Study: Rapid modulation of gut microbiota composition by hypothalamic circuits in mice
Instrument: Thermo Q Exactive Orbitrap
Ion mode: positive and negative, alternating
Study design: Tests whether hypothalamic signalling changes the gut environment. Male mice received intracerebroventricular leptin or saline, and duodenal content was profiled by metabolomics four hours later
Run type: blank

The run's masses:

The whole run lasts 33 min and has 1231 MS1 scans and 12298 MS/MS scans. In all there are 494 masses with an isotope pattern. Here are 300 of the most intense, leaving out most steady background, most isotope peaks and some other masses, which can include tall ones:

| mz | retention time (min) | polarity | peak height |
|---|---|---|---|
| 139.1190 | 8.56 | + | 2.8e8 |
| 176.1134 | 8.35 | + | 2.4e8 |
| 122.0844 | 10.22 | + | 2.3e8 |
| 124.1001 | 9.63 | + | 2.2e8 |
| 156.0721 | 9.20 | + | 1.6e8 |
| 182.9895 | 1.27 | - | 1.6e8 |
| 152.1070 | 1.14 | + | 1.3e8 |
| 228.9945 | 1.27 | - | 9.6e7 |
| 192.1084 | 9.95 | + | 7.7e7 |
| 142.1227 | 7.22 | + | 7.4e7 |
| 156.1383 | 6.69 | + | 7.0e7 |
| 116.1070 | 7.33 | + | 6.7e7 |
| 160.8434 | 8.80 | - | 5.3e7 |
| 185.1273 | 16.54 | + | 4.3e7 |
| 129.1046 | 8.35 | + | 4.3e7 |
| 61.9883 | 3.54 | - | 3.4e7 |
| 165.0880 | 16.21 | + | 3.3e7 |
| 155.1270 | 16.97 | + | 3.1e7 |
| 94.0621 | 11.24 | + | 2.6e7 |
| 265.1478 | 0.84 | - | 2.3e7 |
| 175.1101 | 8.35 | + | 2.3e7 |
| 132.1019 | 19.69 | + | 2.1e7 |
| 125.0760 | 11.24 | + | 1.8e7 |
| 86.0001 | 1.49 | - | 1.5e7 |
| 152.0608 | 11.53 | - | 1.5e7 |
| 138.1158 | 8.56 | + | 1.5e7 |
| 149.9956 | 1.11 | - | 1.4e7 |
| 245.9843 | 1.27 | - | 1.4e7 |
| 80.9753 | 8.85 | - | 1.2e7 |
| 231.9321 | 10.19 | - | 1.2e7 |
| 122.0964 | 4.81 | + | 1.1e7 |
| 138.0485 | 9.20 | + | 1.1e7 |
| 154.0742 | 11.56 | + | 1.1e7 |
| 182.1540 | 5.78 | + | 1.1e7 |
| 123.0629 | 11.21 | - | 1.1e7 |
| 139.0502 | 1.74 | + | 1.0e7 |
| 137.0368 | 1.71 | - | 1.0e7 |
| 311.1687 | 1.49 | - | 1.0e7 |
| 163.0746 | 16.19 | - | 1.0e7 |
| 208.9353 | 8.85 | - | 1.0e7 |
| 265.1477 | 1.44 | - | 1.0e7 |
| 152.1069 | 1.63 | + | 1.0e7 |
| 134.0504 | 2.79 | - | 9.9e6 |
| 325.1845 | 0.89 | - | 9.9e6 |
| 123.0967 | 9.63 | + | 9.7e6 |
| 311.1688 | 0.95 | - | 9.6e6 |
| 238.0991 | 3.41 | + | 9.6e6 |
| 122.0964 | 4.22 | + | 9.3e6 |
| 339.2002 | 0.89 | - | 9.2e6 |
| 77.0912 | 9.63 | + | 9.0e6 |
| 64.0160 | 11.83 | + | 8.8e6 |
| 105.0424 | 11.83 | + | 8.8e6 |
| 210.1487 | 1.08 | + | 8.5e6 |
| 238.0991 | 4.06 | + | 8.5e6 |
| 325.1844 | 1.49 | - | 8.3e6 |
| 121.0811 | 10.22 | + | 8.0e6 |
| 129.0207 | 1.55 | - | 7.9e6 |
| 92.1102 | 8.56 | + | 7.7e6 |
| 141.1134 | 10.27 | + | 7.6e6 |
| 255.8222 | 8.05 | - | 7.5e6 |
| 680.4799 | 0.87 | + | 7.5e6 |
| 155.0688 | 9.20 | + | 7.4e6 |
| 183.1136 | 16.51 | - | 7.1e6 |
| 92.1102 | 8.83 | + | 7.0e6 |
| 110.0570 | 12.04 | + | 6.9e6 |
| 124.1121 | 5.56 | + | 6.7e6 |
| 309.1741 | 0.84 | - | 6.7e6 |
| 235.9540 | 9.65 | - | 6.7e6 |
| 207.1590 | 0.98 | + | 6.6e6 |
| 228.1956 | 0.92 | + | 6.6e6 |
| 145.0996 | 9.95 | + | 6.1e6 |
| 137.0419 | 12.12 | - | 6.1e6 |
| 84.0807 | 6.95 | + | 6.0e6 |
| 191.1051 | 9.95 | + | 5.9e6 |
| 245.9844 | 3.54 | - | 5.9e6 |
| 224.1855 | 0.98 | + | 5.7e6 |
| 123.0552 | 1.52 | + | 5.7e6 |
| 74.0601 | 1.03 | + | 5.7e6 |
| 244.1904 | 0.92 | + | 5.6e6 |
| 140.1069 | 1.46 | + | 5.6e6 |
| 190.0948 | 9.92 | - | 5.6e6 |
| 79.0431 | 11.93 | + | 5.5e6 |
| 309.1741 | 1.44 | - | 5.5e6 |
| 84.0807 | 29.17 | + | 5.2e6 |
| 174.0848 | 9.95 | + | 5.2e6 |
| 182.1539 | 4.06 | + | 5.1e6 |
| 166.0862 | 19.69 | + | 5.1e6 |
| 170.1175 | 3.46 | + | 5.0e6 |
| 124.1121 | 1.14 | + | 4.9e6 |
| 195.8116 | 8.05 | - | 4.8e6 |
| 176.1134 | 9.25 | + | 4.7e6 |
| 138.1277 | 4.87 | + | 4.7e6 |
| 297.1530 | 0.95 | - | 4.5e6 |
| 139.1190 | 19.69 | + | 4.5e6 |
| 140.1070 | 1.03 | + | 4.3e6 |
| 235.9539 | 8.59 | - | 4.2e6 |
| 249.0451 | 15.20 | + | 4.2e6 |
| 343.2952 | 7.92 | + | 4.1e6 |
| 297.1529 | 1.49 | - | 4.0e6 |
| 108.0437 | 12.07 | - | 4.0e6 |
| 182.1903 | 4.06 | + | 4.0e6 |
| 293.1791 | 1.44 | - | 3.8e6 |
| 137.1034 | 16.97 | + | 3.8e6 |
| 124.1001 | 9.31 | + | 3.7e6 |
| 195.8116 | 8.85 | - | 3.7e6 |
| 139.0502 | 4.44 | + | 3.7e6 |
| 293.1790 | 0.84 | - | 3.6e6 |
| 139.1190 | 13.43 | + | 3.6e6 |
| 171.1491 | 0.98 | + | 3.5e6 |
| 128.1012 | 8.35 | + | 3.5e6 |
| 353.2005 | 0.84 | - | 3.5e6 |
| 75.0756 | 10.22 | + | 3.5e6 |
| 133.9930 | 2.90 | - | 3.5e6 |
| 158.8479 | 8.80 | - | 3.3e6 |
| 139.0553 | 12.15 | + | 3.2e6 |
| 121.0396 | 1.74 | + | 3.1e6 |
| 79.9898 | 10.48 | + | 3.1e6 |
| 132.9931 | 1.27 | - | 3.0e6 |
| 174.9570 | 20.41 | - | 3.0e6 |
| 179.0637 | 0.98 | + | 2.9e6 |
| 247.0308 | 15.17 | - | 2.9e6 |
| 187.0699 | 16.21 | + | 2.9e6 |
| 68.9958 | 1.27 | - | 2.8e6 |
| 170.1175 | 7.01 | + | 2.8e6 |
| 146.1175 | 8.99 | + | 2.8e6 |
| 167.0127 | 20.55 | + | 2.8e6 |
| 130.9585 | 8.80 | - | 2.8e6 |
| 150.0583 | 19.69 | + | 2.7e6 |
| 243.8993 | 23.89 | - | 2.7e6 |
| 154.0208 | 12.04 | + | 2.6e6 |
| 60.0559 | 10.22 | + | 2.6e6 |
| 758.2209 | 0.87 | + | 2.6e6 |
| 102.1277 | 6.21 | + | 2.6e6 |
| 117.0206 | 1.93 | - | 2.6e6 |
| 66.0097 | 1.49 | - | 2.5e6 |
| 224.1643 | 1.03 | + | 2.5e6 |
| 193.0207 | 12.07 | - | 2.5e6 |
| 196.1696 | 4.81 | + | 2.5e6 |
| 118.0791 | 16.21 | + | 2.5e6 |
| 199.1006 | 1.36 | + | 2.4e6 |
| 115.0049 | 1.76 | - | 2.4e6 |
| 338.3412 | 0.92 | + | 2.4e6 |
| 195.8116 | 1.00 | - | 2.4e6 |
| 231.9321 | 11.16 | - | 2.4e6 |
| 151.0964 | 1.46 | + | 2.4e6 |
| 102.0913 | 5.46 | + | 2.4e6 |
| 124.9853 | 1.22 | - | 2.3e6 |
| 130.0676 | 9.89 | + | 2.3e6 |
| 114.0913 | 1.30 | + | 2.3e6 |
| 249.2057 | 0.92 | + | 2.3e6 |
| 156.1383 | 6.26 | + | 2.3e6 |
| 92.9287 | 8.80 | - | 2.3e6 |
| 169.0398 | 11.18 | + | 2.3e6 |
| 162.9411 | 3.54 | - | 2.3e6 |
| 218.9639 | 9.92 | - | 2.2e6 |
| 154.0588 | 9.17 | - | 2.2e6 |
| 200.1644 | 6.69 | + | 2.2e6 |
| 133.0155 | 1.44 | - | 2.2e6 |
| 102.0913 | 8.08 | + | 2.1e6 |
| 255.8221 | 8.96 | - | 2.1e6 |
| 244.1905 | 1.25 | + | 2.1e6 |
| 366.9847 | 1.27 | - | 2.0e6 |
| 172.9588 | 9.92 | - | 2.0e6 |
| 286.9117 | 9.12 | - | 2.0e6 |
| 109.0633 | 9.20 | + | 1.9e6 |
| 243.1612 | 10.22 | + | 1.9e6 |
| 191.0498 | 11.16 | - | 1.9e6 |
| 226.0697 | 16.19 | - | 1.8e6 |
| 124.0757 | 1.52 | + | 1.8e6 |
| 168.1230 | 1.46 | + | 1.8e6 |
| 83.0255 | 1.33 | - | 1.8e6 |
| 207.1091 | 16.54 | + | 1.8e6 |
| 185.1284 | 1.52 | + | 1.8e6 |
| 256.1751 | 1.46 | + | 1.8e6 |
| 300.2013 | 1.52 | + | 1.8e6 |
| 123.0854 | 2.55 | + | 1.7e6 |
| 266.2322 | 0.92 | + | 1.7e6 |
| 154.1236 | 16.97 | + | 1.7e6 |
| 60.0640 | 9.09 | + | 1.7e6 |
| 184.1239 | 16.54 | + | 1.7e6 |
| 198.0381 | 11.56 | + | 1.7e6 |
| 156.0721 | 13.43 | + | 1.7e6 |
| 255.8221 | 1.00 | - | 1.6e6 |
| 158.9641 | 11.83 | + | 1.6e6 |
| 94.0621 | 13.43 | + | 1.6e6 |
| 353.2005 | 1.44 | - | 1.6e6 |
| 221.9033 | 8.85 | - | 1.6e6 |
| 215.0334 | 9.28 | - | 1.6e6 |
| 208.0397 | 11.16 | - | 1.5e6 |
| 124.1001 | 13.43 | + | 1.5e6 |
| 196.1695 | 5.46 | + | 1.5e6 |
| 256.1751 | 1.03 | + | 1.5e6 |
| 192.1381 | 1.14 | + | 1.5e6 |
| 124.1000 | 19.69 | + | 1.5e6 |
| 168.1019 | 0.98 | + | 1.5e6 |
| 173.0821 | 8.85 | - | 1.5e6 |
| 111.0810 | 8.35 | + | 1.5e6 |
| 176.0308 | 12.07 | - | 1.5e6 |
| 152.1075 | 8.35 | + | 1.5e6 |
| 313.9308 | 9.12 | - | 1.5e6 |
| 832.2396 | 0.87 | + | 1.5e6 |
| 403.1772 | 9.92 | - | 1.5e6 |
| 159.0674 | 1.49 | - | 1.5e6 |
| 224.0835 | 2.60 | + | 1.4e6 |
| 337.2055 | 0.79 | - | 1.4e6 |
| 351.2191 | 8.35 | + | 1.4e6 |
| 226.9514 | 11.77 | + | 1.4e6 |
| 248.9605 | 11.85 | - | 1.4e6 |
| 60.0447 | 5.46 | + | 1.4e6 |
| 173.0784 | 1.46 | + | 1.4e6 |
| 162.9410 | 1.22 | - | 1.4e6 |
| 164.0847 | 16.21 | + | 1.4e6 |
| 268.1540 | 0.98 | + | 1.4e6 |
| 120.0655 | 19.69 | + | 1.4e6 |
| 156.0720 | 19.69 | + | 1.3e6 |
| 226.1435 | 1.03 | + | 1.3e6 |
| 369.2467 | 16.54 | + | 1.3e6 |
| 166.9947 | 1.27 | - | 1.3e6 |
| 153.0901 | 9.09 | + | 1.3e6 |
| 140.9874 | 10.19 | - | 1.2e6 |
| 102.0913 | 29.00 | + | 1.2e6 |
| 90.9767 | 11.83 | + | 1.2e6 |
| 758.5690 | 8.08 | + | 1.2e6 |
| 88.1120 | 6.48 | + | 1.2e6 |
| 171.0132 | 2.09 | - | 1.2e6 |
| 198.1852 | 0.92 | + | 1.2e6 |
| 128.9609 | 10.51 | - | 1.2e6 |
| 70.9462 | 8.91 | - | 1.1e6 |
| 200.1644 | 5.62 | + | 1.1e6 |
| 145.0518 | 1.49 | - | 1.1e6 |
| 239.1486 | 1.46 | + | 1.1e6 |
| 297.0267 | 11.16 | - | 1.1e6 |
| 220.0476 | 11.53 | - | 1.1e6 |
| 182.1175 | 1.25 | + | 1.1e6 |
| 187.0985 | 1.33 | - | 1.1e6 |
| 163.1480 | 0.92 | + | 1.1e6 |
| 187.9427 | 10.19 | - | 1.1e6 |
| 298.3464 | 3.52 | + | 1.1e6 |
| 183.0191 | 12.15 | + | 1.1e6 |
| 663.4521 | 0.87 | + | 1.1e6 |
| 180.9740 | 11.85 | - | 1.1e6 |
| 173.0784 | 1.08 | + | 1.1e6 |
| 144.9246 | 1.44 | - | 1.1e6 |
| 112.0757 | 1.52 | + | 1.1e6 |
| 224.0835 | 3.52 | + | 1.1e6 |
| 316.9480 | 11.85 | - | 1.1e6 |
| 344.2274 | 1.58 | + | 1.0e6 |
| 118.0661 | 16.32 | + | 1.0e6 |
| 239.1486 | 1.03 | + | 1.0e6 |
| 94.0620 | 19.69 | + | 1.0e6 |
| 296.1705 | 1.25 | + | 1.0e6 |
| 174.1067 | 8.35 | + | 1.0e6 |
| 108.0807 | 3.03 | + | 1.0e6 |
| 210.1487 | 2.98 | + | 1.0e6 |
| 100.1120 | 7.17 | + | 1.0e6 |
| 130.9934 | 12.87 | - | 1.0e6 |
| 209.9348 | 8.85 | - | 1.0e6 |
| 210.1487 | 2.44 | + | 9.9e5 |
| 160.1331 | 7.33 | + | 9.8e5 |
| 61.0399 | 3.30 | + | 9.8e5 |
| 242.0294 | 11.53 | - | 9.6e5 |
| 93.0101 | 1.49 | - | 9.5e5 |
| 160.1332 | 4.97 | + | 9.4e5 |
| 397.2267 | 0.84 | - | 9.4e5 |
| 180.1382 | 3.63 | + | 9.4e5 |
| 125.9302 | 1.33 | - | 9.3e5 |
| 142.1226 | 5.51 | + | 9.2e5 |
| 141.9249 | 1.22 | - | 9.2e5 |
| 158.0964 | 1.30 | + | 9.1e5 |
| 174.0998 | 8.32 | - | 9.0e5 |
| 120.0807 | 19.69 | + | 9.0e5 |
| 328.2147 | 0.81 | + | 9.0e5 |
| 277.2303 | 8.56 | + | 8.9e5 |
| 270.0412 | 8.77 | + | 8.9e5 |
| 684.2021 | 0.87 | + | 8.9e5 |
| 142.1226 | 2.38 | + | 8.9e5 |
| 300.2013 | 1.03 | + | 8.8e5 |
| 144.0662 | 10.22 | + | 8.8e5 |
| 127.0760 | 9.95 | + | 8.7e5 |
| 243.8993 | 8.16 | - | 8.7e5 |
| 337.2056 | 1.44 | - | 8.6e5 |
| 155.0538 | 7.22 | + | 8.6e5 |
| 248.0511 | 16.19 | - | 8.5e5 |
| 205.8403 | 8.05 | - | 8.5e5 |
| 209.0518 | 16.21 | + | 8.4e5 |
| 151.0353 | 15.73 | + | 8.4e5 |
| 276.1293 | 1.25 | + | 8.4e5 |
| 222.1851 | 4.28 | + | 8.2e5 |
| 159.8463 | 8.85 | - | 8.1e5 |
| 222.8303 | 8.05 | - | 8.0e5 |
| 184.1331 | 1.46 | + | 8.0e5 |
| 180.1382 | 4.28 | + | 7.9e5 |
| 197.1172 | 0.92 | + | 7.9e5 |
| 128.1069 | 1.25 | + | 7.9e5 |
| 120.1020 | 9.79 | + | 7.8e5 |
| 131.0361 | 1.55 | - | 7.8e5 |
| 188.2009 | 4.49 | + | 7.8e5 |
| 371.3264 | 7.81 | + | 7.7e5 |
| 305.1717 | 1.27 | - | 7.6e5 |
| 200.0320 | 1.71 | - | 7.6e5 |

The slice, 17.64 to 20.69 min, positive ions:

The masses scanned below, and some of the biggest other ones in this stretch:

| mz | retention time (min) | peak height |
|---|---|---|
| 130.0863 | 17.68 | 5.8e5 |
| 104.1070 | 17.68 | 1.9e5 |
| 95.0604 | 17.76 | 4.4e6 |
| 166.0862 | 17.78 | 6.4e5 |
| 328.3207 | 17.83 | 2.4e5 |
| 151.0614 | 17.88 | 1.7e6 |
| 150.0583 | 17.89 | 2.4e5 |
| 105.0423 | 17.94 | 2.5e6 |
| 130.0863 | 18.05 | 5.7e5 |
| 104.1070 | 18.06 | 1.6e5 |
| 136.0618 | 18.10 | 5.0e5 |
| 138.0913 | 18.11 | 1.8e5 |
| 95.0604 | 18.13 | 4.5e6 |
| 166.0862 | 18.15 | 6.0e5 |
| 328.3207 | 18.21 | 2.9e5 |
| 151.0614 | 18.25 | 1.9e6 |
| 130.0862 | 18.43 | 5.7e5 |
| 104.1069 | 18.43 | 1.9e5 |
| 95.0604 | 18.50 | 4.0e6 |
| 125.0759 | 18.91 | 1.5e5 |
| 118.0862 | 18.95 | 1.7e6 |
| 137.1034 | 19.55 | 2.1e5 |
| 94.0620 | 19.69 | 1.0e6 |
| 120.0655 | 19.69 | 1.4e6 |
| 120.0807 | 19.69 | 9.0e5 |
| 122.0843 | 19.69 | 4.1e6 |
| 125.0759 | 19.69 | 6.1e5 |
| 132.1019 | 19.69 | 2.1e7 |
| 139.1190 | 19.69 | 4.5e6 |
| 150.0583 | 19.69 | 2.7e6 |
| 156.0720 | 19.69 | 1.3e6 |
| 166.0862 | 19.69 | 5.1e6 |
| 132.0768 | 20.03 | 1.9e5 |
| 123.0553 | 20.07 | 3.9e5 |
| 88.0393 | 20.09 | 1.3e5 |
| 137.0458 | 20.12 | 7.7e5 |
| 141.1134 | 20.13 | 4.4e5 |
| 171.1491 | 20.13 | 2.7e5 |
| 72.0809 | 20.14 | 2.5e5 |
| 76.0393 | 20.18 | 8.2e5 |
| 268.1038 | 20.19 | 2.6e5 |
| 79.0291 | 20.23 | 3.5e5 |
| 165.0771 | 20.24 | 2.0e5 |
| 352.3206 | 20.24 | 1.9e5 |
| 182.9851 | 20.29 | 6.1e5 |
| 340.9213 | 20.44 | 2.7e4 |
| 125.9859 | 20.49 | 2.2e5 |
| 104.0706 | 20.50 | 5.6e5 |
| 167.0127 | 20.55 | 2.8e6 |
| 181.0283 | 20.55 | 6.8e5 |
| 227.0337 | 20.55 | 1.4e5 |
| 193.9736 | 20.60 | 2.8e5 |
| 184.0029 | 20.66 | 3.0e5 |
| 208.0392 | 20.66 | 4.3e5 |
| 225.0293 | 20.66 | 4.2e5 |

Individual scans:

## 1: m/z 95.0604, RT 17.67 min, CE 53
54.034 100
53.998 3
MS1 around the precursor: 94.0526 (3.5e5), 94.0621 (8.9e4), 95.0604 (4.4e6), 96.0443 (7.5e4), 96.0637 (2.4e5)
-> Ion formula C5H7N2+; adduct and structure open. Estimated probability 1.00.
Annotated peaks: 54.034: C3H4N+ (loss of C2H3N)

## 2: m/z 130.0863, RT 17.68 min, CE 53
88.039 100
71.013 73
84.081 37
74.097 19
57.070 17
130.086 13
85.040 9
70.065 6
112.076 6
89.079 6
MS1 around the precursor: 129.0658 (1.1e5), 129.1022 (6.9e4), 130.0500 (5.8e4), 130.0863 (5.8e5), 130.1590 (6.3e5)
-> Likely formula C6H11NO2 ([M+H]+, ion C6H12NO2+). Estimated probability 0.93.
Annotated peaks: 57.070: C4H9+ (loss of C2H3NO2) | 70.065: C4H8N+ (loss of C2H4O2) | 71.013: C3H3O2+ (loss of C3H9N) | 74.097: C4H12N+ (loss of C2O2) | 84.081: C5H10N+ (loss of CH2O2) | 88.039: C3H6NO2+ (loss of C3H6) | 112.076: C6H10NO+ (loss of H2O) | 130.086: C6H12NO2+ (precursor)
Ranked candidates for C6H11NO2 [M+H]+: CC(C)NC(=O)C=CO (in silico) 9% | 3-propoxyprop-2-enamide, CCCOC=CC(N)=O 3% | 3-hydroxy-N-propylprop-2-enamide, CCCNC(=O)C=CO 3% | none of these 85%

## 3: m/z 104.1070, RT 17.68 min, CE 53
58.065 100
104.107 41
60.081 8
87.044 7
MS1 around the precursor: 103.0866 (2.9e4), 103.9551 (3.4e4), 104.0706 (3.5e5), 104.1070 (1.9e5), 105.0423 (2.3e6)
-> Ion formula C5H14NO+; adduct and structure open. Estimated probability 1.00. Class: Organonitrogen compounds.
Annotated peaks: 58.065: C3H8N+ (loss of C2H6O) | 60.081: C3H10N+ (loss of C2H4O) | 104.107: C5H14NO+ (precursor)

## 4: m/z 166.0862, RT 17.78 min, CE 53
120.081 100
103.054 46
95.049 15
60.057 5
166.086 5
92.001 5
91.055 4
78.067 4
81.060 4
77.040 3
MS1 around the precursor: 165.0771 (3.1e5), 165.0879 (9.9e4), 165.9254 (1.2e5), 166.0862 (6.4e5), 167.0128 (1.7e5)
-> C9H11NO2, seen as [M+H]+; assigned to Phenylalanine, NC(Cc1ccccc1)C(=O)O. Estimated probability 0.94. Class: Carboxylic acids and derivatives.
Annotated peaks: 91.055: C7H7+ benzyl/tropylium | 95.049: C6H7O+ (loss of C3H5NO) | 103.054: C8H7+ (loss of CH5NO2) | 120.081: C8H10N+ phenylalanine immonium | 166.086: C9H12NO2+ (precursor)
Ranked candidates for C9H11NO2 [M+H]+: Phenylalanine, NC(Cc1ccccc1)C(=O)O 94% | none of these 6%

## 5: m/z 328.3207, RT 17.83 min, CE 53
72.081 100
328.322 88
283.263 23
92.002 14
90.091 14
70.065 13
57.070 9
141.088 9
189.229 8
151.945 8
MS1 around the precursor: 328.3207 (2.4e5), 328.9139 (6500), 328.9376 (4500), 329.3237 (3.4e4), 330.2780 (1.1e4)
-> Likely formula C20H41NO2 ([M+H]+, ion C20H42NO2+). Estimated probability 0.96. Class: Fatty Acyls.
Annotated peaks: 57.070: C4H9+ | 70.065: C4H8N+ | 72.081: C4H10N+ | 90.091: C4H12NO+ | 283.263: C18H35O2+ (loss of C2H7N) | 328.322: C20H42NO2+ (precursor)
Ranked candidates for C20H41NO2 [M+H]+: 2-(dimethylamino)ethyl hexadecanoate, CCCCCCCCCCCCCCCC(=O)OCCN(C)C 16% | 1-(dimethylamino)ethyl hexadecanoate, CCCCCCCCCCCCCCCC(=O)OC(C)N(C)C 9% | none of these 75%

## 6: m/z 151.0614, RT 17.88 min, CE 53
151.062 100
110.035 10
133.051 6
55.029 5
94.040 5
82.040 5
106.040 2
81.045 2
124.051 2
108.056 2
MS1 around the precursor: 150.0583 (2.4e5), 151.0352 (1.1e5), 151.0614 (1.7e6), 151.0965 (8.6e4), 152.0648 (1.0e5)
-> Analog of Hypoxanthine (O=c1[nH]cnc2[nH]cnc12); mass difference +14.0157, +CH2. Likely C6H6N4O, observed as [M+H]+. Likely change: one more CH2 (methylated form or homolog). The scaffold is a hypothesis.
Annotated peaks: 55.029: C2H3N2+ (loss of C4H4N2O) | 81.045: C4H5N2+ (loss of C2H2N2O) | 82.040: C3H4N3+ (loss of C3H3NO) | 94.040: C4H4N3+ (loss of C2H3NO) | 106.040: C5H4N3+ (loss of CH3NO) | 108.056: C5H6N3+ (loss of HNCO) | 110.035: C4H4N3O+ (loss of C2H3N) | 124.051: C5H6N3O+ (loss of HCN) | 133.051: C6H5N4+ (loss of H2O) | 151.062: C6H7N4O+ (precursor)

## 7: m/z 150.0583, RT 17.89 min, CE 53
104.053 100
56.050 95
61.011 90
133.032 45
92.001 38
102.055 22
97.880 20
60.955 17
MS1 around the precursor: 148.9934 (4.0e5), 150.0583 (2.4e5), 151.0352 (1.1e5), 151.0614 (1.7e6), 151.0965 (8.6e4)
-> Methionine, C5H11NO2S, [M+H]+, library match (level 2). SMILES CSCCC(N)C(=O)O. Compound class: Organic acids and derivatives / Carboxylic acids and derivatives.
Annotated peaks: 56.050: C3H6N+ (loss of C2H6O2S) | 61.011: C2H5S+ (loss of C3H7NO2) | 102.055: C4H8NO2+ (loss of CH4S) | 104.053: C4H10NS+ (loss of CH2O2) | 133.032: C5H9O2S+ (loss of NH3)

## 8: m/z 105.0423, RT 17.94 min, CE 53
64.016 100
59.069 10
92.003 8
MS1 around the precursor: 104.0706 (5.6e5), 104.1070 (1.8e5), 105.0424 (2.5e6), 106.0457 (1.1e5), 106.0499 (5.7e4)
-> Ion formula C4H6N2Na+; adduct and structure open. Another ion of the same compound would help confirm this. Estimated probability 0.98.
Annotated peaks: 64.016: C2H3NNa+ (loss of C2H3N)

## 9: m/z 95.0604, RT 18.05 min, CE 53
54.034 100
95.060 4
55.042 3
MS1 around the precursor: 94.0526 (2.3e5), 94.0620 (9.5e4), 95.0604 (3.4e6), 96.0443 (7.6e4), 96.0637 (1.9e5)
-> Ion formula C5H7N2+; adduct and structure open. Estimated probability 1.00.
Annotated peaks: 54.034: C3H4N+ (loss of C2H3N) | 95.060: C5H7N2+ (precursor)

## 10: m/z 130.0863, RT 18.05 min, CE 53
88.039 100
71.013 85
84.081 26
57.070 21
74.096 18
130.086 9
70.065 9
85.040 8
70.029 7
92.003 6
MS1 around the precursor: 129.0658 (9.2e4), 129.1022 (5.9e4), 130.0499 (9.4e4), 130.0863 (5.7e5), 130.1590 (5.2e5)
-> Likely formula C6H11NO2 ([M+H]+, ion C6H12NO2+). Estimated probability 0.94.
Annotated peaks: 57.070: C4H9+ (loss of C2H3NO2) | 70.029: C3H4NO+ (loss of C3H8O) | 70.065: C4H8N+ (loss of C2H4O2) | 71.013: C3H3O2+ (loss of C3H9N) | 74.096: C4H12N+ (loss of C2O2) | 84.081: C5H10N+ (loss of CH2O2) | 88.039: C3H6NO2+ (loss of C3H6) | 130.086: C6H12NO2+ (precursor)
Ranked candidates for C6H11NO2 [M+H]+: CC(C)NC(=O)C=CO (in silico) 9% | 3-propoxyprop-2-enamide, CCCOC=CC(N)=O 3% | 3-hydroxy-N-propylprop-2-enamide, CCCNC(=O)C=CO 3% | none of these 85%

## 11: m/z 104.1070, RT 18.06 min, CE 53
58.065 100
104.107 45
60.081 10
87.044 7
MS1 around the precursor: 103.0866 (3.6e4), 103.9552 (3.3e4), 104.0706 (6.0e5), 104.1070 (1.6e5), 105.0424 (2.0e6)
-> Ion formula C5H14NO+; adduct and structure open. Estimated probability 1.00. Class: Organonitrogen compounds.
Annotated peaks: 58.065: C3H8N+ (loss of C2H6O) | 60.081: C3H10N+ (loss of C2H4O) | 104.107: C5H14NO+ (precursor)

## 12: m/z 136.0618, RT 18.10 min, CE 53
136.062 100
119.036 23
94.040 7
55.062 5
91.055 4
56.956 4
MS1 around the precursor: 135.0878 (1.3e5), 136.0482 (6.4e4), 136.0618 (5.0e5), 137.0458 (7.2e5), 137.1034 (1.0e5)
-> Ion formula C5H6N5+; adduct and structure open. Estimated probability 1.00. Class: Imidazopyrimidines.
Annotated peaks: 94.040: C4H4N3+ (loss of CH2N2) | 119.036: C5H3N4+ (loss of NH3) | 136.062: C5H6N5+ (precursor)

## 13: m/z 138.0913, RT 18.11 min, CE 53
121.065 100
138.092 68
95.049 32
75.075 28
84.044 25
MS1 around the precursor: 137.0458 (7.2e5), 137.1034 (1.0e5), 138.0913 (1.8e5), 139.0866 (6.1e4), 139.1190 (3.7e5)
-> Likely formula C8H11NO ([M+H]+, ion C8H12NO+). Estimated probability 0.93.
Annotated peaks: 84.044: C4H6NO+ (loss of C4H6) | 95.049: C6H7O+ (loss of C2H5N) | 121.065: C8H9O+ (loss of NH3) | 138.092: C8H12NO+ (precursor)
Ranked candidates for C8H11NO [M+H]+: Tyramine, NCCc1ccc(O)cc1 37% | m-Tyramine, NCCc1cccc(O)c1 6% | 6-(2-aminoethylidene)cyclohex-3-en-1-one, NCC=C1CC=CCC1=O 5% | none of these 52%

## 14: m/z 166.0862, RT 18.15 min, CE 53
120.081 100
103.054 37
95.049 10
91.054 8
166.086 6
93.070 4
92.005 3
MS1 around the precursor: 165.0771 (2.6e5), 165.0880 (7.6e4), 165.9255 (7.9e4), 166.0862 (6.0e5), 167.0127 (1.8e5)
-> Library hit: Phenylalanine; C9H11NO2; [M+H]+; NC(Cc1ccccc1)C(=O)O. Compound class: Carboxylic acids and derivatives.
Annotated peaks: 91.054: C7H7+ benzyl/tropylium | 93.070: C7H9+ (piece *Cc1ccccc1) | 95.049: C6H7O+ (loss of C3H5NO) | 103.054: C8H7+ (loss of CH5NO2) | 120.081: C8H10N+ phenylalanine immonium | 166.086: C9H12NO2+ (precursor)

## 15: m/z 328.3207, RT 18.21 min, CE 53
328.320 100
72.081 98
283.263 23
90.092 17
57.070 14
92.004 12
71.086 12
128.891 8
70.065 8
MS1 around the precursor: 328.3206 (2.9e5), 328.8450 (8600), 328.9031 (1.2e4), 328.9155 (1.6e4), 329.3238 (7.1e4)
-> Likely formula C20H41NO2 ([M+H]+, ion C20H42NO2+). Estimated probability 0.98. Class: Fatty Acyls.
Annotated peaks: 57.070: C4H9+ | 70.065: C4H8N+ | 71.086: C5H11+ | 72.081: C4H10N+ | 90.092: C4H12NO+ | 283.263: C18H35O2+ (loss of C2H7N) | 328.320: C20H42NO2+ (precursor)
Ranked candidates for C20H41NO2 [M+H]+: 2-(dimethylamino)ethyl hexadecanoate, CCCCCCCCCCCCCCCC(=O)OCCN(C)C 16% | 1-(dimethylamino)ethyl hexadecanoate, CCCCCCCCCCCCCCCC(=O)OC(C)N(C)C 9% | none of these 75%

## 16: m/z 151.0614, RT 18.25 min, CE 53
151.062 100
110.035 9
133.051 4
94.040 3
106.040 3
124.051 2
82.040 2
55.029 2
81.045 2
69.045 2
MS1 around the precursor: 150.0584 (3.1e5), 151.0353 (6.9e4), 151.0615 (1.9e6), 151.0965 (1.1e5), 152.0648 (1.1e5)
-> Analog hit: Hypoxanthine | O=c1[nH]cnc2[nH]cnc12 | [M+H]+ | delta +14.0157 | +CH2. Formula C6H6N4O, [M+H]+. The formula is firmer than the structure.
Annotated peaks: 55.029: C2H3N2+ (loss of C4H4N2O) | 69.045: C3H5N2+ (loss of C3H2N2O) | 81.045: C4H5N2+ (loss of C2H2N2O) | 82.040: C3H4N3+ (loss of C3H3NO) | 94.040: C4H4N3+ (loss of C2H3NO) | 106.040: C5H4N3+ (loss of CH3NO) | 110.035: C4H4N3O+ (loss of C2H3N) | 124.051: C5H6N3O+ (loss of HCN) | 133.051: C6H5N4+ (loss of H2O) | 151.062: C6H7N4O+ (precursor)

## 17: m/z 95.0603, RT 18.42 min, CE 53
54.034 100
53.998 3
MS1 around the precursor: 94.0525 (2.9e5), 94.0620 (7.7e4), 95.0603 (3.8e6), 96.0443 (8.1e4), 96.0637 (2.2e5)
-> Ion formula C5H7N2+; adduct and structure open. Estimated probability 1.00.
Annotated peaks: 54.034: C3H4N+ (loss of C2H3N)

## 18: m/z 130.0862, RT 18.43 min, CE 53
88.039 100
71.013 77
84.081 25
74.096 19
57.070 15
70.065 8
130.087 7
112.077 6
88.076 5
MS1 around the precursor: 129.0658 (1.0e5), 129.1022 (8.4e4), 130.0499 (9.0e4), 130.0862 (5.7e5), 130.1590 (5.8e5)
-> Likely formula C6H11NO2 ([M+H]+, ion C6H12NO2+). Estimated probability 0.94.
Annotated peaks: 57.070: C4H9+ (loss of C2H3NO2) | 70.065: C4H8N+ (loss of C2H4O2) | 71.013: C3H3O2+ (loss of C3H9N) | 74.096: C4H12N+ (loss of C2O2) | 84.081: C5H10N+ (loss of CH2O2) | 88.039: C3H6NO2+ (loss of C3H6) | 88.076: C4H10NO+ (loss of C2H2O) | 112.077: C6H10NO+ (loss of H2O) | 130.087: C6H12NO2+ (precursor)
Ranked candidates for C6H11NO2 [M+H]+: CC(C)NC(=O)C=CO (in silico) 9% | 3-propoxyprop-2-enamide, CCCOC=CC(N)=O 3% | 3-hydroxy-N-propylprop-2-enamide, CCCNC(=O)C=CO 3% | none of these 85%

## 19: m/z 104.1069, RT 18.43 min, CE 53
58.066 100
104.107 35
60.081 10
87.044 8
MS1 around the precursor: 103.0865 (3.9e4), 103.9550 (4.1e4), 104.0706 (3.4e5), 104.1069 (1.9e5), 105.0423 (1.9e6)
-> Ion formula C5H14NO+; adduct and structure open. Estimated probability 1.00. Class: Organonitrogen compounds.
Annotated peaks: 58.066: C3H8N+ (loss of C2H6O) | 60.081: C3H10N+ (loss of C2H4O) | 104.107: C5H14NO+ (precursor)

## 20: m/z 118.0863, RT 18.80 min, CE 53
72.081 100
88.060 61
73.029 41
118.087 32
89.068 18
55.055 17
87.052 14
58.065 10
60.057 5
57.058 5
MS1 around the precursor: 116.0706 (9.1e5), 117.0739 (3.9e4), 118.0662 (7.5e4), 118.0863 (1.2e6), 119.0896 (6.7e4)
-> Ion formula C5H12NO2+; adduct and structure open. Estimated probability 1.00. Class: Carboxylic acids and derivatives.
Annotated peaks: 55.055: C4H7+ (loss of CH5NO2) | 58.065: C3H8N+ (loss of C2H4O2) | 72.081: C4H10N+ (loss of CH2O2) | 73.029: C3H5O2+ (loss of C2H7N) | 118.087: C5H12NO2+ (precursor)

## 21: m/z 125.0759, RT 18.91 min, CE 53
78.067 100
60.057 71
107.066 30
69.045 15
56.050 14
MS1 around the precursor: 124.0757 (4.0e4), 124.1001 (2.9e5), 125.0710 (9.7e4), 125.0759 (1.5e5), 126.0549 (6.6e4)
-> Losses from the precursor: H2O to 107.066. No formula scored well. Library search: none.

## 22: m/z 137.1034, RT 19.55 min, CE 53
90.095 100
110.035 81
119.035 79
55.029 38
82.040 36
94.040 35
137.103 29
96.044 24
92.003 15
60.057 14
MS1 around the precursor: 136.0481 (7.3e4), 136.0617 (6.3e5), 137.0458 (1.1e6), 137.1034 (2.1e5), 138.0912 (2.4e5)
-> No formula scored well. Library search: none. The spectrum may be mixed.

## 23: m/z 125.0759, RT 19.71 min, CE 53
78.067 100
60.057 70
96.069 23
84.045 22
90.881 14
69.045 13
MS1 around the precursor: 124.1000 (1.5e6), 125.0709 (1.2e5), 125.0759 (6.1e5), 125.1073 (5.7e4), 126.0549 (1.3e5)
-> No formula scored well. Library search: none.

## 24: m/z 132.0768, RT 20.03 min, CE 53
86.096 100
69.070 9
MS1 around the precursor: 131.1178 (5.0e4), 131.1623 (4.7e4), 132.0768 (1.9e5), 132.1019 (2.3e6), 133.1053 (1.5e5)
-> Ion formula C4H10N3O2+; adduct and structure open. Much of the strong signal is not assigned to this ion. The spectrum may be mixed.

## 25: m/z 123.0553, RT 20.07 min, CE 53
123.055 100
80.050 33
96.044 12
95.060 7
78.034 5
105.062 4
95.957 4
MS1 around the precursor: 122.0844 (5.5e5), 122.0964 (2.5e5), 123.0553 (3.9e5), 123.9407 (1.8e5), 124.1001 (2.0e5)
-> [M+H]+ of C6H6N2O; probably Nicotinamide, NC(=O)c1cccnc1 or a near isomer. Estimated probability 0.70. Class: Pyridines and derivatives.
Annotated peaks: 78.034: C5H4N+ (loss of CH3NO) | 80.050: C5H6N+ (loss of HNCO) | 95.060: C5H7N2+ (loss of CO) | 96.044: C5H6NO+ (loss of HCN) | 123.055: C6H7N2O+ (precursor)
Ranked candidates for C6H6N2O [M+H]+: Nicotinamide, NC(=O)c1cccnc1 43% | none of these 57%

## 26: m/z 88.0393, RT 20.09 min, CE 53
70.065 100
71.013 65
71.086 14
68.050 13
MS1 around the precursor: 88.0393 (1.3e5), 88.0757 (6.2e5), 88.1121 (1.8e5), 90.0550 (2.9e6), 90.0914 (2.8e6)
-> Ion formula C3H6NO2+; adduct and structure open. The spectrum may be mixed.

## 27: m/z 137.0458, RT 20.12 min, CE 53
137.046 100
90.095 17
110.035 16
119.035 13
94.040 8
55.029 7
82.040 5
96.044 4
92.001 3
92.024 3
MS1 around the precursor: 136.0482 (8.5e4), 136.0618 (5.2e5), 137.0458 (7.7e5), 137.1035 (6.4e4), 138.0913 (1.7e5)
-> [M+H]+ of C5H4N4O, probably Hypoxanthine, Oc1ncnc2nc[nH]c12. Estimated probability 0.82. Class: Imidazopyrimidines.
Annotated peaks: 55.029: C2H3N2+ (loss of C3H2N2O) | 82.040: C3H4N3+ (loss of C2HNO) | 92.001: C4N2O+• | 92.024: C4H2N3+ (loss of CH3NO) | 94.040: C4H4N3+ (loss of HNCO) | 110.035: C4H4N3O+ (loss of HCN) | 119.035: C5H3N4+ (loss of H2O) | 137.046: C5H5N4O+ (precursor)
Ranked candidates for C5H4N4O [M+H]+: Hypoxanthine, Oc1ncnc2nc[nH]c12 82% | Allopurinol, Oc1ncnc2n[nH]cc12 6% | none of these 12%

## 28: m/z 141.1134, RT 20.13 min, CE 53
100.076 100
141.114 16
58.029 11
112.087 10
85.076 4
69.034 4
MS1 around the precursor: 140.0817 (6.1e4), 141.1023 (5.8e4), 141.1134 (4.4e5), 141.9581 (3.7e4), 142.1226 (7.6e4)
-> Ion formula C6H13N4+; adduct and structure open.

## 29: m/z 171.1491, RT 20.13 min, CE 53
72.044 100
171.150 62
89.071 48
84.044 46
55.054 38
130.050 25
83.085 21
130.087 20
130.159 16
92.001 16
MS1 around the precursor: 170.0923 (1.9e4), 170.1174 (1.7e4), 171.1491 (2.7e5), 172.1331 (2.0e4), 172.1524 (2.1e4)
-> Tentatively 3-Cyclohexyl-1,1-dimethylurea, CN(C)C(=O)NC1CCCCC1 (C9H18N2O, [M+H]+). Estimated probability 0.61.
Annotated peaks: 55.054: C4H7+ | 72.044: C3H6NO+ (loss of C6H13N) | 83.085: C6H11+ (loss of C3H8N2O) | 84.044: C4H6NO+ (loss of C5H13N) | 89.071: C3H9N2O+ (loss of C6H10) | 171.150: C9H19N2O+ (precursor)
Ranked candidates for C9H18N2O [M+H]+: 3-Cyclohexyl-1,1-dimethylurea, CN(C)C(=O)NC1CCCCC1 61% | N,N,4,4,6-pentamethyl-5,6-dihydro-1,3-oxazin-2-amine, CC1CC(C)(C)N=C(N(C)C)O1 10% | none of these 29%

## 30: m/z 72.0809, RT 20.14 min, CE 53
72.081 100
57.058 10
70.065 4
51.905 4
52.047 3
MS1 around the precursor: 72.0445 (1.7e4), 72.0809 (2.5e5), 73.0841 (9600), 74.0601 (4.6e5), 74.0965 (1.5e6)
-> Ion formula C4H10N+; adduct and structure open.

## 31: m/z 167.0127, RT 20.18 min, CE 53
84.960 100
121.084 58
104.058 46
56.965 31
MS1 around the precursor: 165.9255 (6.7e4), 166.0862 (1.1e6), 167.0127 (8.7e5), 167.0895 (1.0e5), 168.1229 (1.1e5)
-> Likely inorganic or metal-containing ion. A better scan would help confirm this. Estimated probability 0.78.

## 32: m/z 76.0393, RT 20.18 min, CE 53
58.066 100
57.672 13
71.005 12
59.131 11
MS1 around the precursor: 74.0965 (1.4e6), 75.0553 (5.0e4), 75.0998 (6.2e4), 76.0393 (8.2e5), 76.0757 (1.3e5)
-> Ion formula C2H6NO2+; adduct and structure open. A better scan would help confirm this. Much of the strong signal is not assigned to this ion.

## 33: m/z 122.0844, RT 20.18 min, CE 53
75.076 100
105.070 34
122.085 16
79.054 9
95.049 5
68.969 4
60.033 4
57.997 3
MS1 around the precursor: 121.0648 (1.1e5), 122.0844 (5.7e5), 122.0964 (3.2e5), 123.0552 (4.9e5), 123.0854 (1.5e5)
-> No formula scored well. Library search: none.

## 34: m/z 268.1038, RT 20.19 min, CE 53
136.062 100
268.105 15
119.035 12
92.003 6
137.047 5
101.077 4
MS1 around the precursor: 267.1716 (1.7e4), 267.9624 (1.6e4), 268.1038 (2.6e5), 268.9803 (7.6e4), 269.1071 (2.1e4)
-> [M+H]+ of C10H13N5O4, probably Adenosine, Nc1ncnc2c1ncn2C1OC(CO)C(O)C1O. Estimated probability 0.84. Class: Purine nucleosides.
Annotated peaks: 119.035: C5H3N4+ | 136.062: C5H6N5+ protonated adenine | 268.105: C10H14N5O4+ (precursor)
Ranked candidates for C10H13N5O4 [M+H]+: Adenosine, Nc1ncnc2c1ncn2C1OC(CO)C(O)C1O 84% | none of these 16%

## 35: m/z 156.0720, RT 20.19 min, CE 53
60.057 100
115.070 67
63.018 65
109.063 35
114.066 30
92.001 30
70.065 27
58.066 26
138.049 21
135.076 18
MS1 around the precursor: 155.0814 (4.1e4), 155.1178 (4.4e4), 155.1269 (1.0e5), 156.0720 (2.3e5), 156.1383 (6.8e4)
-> No formula scored well. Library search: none.

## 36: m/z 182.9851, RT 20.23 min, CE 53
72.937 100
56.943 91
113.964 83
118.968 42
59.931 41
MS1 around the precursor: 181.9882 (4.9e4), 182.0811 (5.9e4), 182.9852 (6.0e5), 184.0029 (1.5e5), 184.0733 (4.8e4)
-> Likely inorganic or metal-containing ion. Estimated probability 0.80.

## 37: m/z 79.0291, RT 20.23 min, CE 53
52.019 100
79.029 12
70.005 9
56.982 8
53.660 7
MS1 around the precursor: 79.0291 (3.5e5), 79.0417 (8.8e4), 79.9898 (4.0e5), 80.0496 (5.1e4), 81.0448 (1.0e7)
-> Likely formula C4H2N2 ([M+H]+, ion C4H3N2+). Estimated probability 0.83.
Annotated peaks: 52.019: C3H2N+ (loss of HCN) | 79.029: C4H3N2+ (precursor)
Ranked candidates for C4H2N2 [M+H]+: fumaronitrile, N#CC=CC#N 16% | none of these 84%

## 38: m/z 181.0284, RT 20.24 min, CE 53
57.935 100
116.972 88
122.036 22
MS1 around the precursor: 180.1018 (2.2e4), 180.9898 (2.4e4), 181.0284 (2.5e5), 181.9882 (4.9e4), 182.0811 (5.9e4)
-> Likely inorganic or metal-containing ion. A better scan would help confirm this. Estimated probability 0.78.

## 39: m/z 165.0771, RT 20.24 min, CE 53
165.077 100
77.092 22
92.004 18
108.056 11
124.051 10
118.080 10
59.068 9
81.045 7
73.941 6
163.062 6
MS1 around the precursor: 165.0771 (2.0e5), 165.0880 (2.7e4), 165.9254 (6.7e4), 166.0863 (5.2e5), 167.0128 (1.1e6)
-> Ion formula probably C7H9N4O+.

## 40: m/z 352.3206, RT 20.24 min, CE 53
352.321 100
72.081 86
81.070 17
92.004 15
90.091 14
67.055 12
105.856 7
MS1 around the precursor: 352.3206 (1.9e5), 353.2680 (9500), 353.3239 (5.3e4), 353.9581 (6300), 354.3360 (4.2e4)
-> [M+H]+ of C22H41NO2; a weak lead is 2-(dimethylamino)ethyl (9Z,12Z)-octadeca-9,12-dienoate, CCCCCC=CCC=CCCCCCCCC(=O)OCCN(C)C or something close to it. Estimated probability 0.52. Class: Fatty Acyls.
Annotated peaks: 67.055: C5H7+ | 72.081: C4H10N+ | 81.070: C6H9+ | 90.091: C4H12NO+ | 352.321: C22H42NO2+ (precursor)

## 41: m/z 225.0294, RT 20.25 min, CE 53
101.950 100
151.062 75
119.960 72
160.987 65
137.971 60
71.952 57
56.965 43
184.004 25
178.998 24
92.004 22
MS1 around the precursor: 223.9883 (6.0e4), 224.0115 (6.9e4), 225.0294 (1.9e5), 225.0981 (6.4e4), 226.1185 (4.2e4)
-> Likely inorganic or metal-containing ion. Estimated probability 0.80.

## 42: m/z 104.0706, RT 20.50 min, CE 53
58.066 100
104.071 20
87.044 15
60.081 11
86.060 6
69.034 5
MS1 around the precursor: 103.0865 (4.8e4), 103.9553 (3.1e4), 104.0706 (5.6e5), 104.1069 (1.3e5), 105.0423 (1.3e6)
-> Likely formula C4H9NO2 ([M+H]+, ion C4H10NO2+). Estimated probability 0.87.
Annotated peaks: 58.066: C3H8N+ (loss of CH2O2) | 60.081: C3H10N+ (loss of CO2) | 69.034: C4H5O+ (loss of H2O + NH3) | 86.060: C4H8NO+ (loss of H2O) | 87.044: C4H7O2+ (loss of NH3) | 104.071: C4H10NO2+ (precursor)

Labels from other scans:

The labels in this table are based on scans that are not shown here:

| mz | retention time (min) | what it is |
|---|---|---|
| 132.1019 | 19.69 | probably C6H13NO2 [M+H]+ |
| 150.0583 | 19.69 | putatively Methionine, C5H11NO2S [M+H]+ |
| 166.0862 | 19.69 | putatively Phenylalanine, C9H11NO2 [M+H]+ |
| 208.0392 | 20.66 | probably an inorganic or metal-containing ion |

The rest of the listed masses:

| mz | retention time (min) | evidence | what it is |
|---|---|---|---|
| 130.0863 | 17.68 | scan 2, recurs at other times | probably C6H11NO2 [M+H]+ (perhaps background, or a peak's tail) |
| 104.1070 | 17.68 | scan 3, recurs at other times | C5H14NO+ (perhaps background, or a peak's tail) |
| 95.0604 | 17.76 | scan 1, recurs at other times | C5H7N2+ (perhaps background, or a peak's tail) |
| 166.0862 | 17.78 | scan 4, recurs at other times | Phenylalanine, C9H11NO2 [M+H]+ (perhaps background, or a peak's tail) |
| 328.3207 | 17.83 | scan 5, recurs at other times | probably C20H41NO2 [M+H]+ (perhaps background, or a peak's tail) |
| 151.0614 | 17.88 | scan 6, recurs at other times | probably C6H6N4O [M+H]+ (perhaps background, or a peak's tail) |
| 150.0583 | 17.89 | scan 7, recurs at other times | putatively Methionine, C5H11NO2S [M+H]+ (perhaps background, or a peak's tail) |
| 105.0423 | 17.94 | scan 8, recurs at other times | probably C4H6N2Na+ (perhaps background, or a peak's tail) |
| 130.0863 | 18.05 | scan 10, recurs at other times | probably C6H11NO2 [M+H]+ (perhaps background, or a peak's tail) |
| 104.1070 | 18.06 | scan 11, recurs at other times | C5H14NO+ (perhaps background, or a peak's tail) |
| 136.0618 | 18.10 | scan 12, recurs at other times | C5H6N5+ (perhaps background, or a peak's tail) |
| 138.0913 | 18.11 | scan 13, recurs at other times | probably C8H11NO [M+H]+ (perhaps background, or a peak's tail) |
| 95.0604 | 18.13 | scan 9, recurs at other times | C5H7N2+ (perhaps background, or a peak's tail) |
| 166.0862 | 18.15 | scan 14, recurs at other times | putatively Phenylalanine, C9H11NO2 [M+H]+ (perhaps background, or a peak's tail) |
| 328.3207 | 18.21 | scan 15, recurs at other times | probably C20H41NO2 [M+H]+ (perhaps background, or a peak's tail) |
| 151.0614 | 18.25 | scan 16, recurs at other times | probably C6H6N4O [M+H]+ (perhaps background, or a peak's tail) |
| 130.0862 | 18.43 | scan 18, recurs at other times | probably C6H11NO2 [M+H]+ (perhaps background, or a peak's tail) |
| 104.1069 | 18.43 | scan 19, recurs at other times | C5H14NO+ (perhaps background, or a peak's tail) |
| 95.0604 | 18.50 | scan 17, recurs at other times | C5H7N2+ (perhaps background, or a peak's tail) |
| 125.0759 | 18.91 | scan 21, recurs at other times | unassigned (perhaps background, or a peak's tail) |
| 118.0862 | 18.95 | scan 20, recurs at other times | C5H12NO2+ (perhaps background, or a peak's tail) |
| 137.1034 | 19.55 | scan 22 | unassigned |
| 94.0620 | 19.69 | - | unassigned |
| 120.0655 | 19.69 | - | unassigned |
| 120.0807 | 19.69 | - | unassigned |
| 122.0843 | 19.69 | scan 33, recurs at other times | unassigned (perhaps background, or a peak's tail) |
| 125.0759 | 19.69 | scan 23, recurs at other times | unassigned (perhaps background, or a peak's tail) |
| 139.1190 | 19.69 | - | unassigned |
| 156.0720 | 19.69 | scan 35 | unassigned |
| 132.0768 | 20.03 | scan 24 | probably C4H10N3O2+ (the spectrum may be mixed) |
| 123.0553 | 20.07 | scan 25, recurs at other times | likely Nicotinamide or an isomer, C6H6N2O [M+H]+ (perhaps background, or a peak's tail) |
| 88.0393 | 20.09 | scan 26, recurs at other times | probably C3H6NO2+ (the spectrum may be mixed) (perhaps background, or a peak's tail) |
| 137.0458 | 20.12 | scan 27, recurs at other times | likely Hypoxanthine, C5H4N4O [M+H]+ (perhaps background, or a peak's tail) |
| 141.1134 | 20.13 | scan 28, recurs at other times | probably C6H13N4+ (perhaps background, or a peak's tail) |
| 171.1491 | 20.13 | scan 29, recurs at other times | tentatively 3-Cyclohexyl-1,1-dimethylurea, C9H18N2O [M+H]+ (perhaps background, or a peak's tail) |
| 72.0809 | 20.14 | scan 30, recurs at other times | probably C4H10N+ (perhaps background, or a peak's tail) |
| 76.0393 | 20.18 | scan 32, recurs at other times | probably C2H6NO2+ (the spectrum may be mixed) (perhaps background, or a peak's tail) |
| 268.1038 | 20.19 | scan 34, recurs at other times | likely Adenosine, C10H13N5O4 [M+H]+ (perhaps background, or a peak's tail) |
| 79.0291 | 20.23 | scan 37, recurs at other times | probably C4H2N2 [M+H]+ (perhaps background, or a peak's tail) |
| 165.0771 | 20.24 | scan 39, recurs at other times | tentatively C7H9N4O+ (perhaps background, or a peak's tail) |
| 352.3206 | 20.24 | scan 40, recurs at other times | tentatively 2-(dimethylamino)ethyl (9Z,12Z)-octadeca-9,12-dienoate or an isomer, C22H41NO2 [M+H]+ (perhaps background, or a peak's tail) |
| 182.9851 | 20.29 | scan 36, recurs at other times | probably an inorganic or metal-containing ion (perhaps background, or a peak's tail) |
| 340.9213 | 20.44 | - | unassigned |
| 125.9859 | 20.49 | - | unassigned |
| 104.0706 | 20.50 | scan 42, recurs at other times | probably C4H9NO2 [M+H]+ (perhaps background, or a peak's tail) |
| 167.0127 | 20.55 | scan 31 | probably an inorganic or metal-containing ion |
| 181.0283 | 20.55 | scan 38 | probably an inorganic or metal-containing ion |
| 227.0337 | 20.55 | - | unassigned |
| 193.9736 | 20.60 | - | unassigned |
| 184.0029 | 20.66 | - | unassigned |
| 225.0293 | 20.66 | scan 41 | probably an inorganic or metal-containing ion |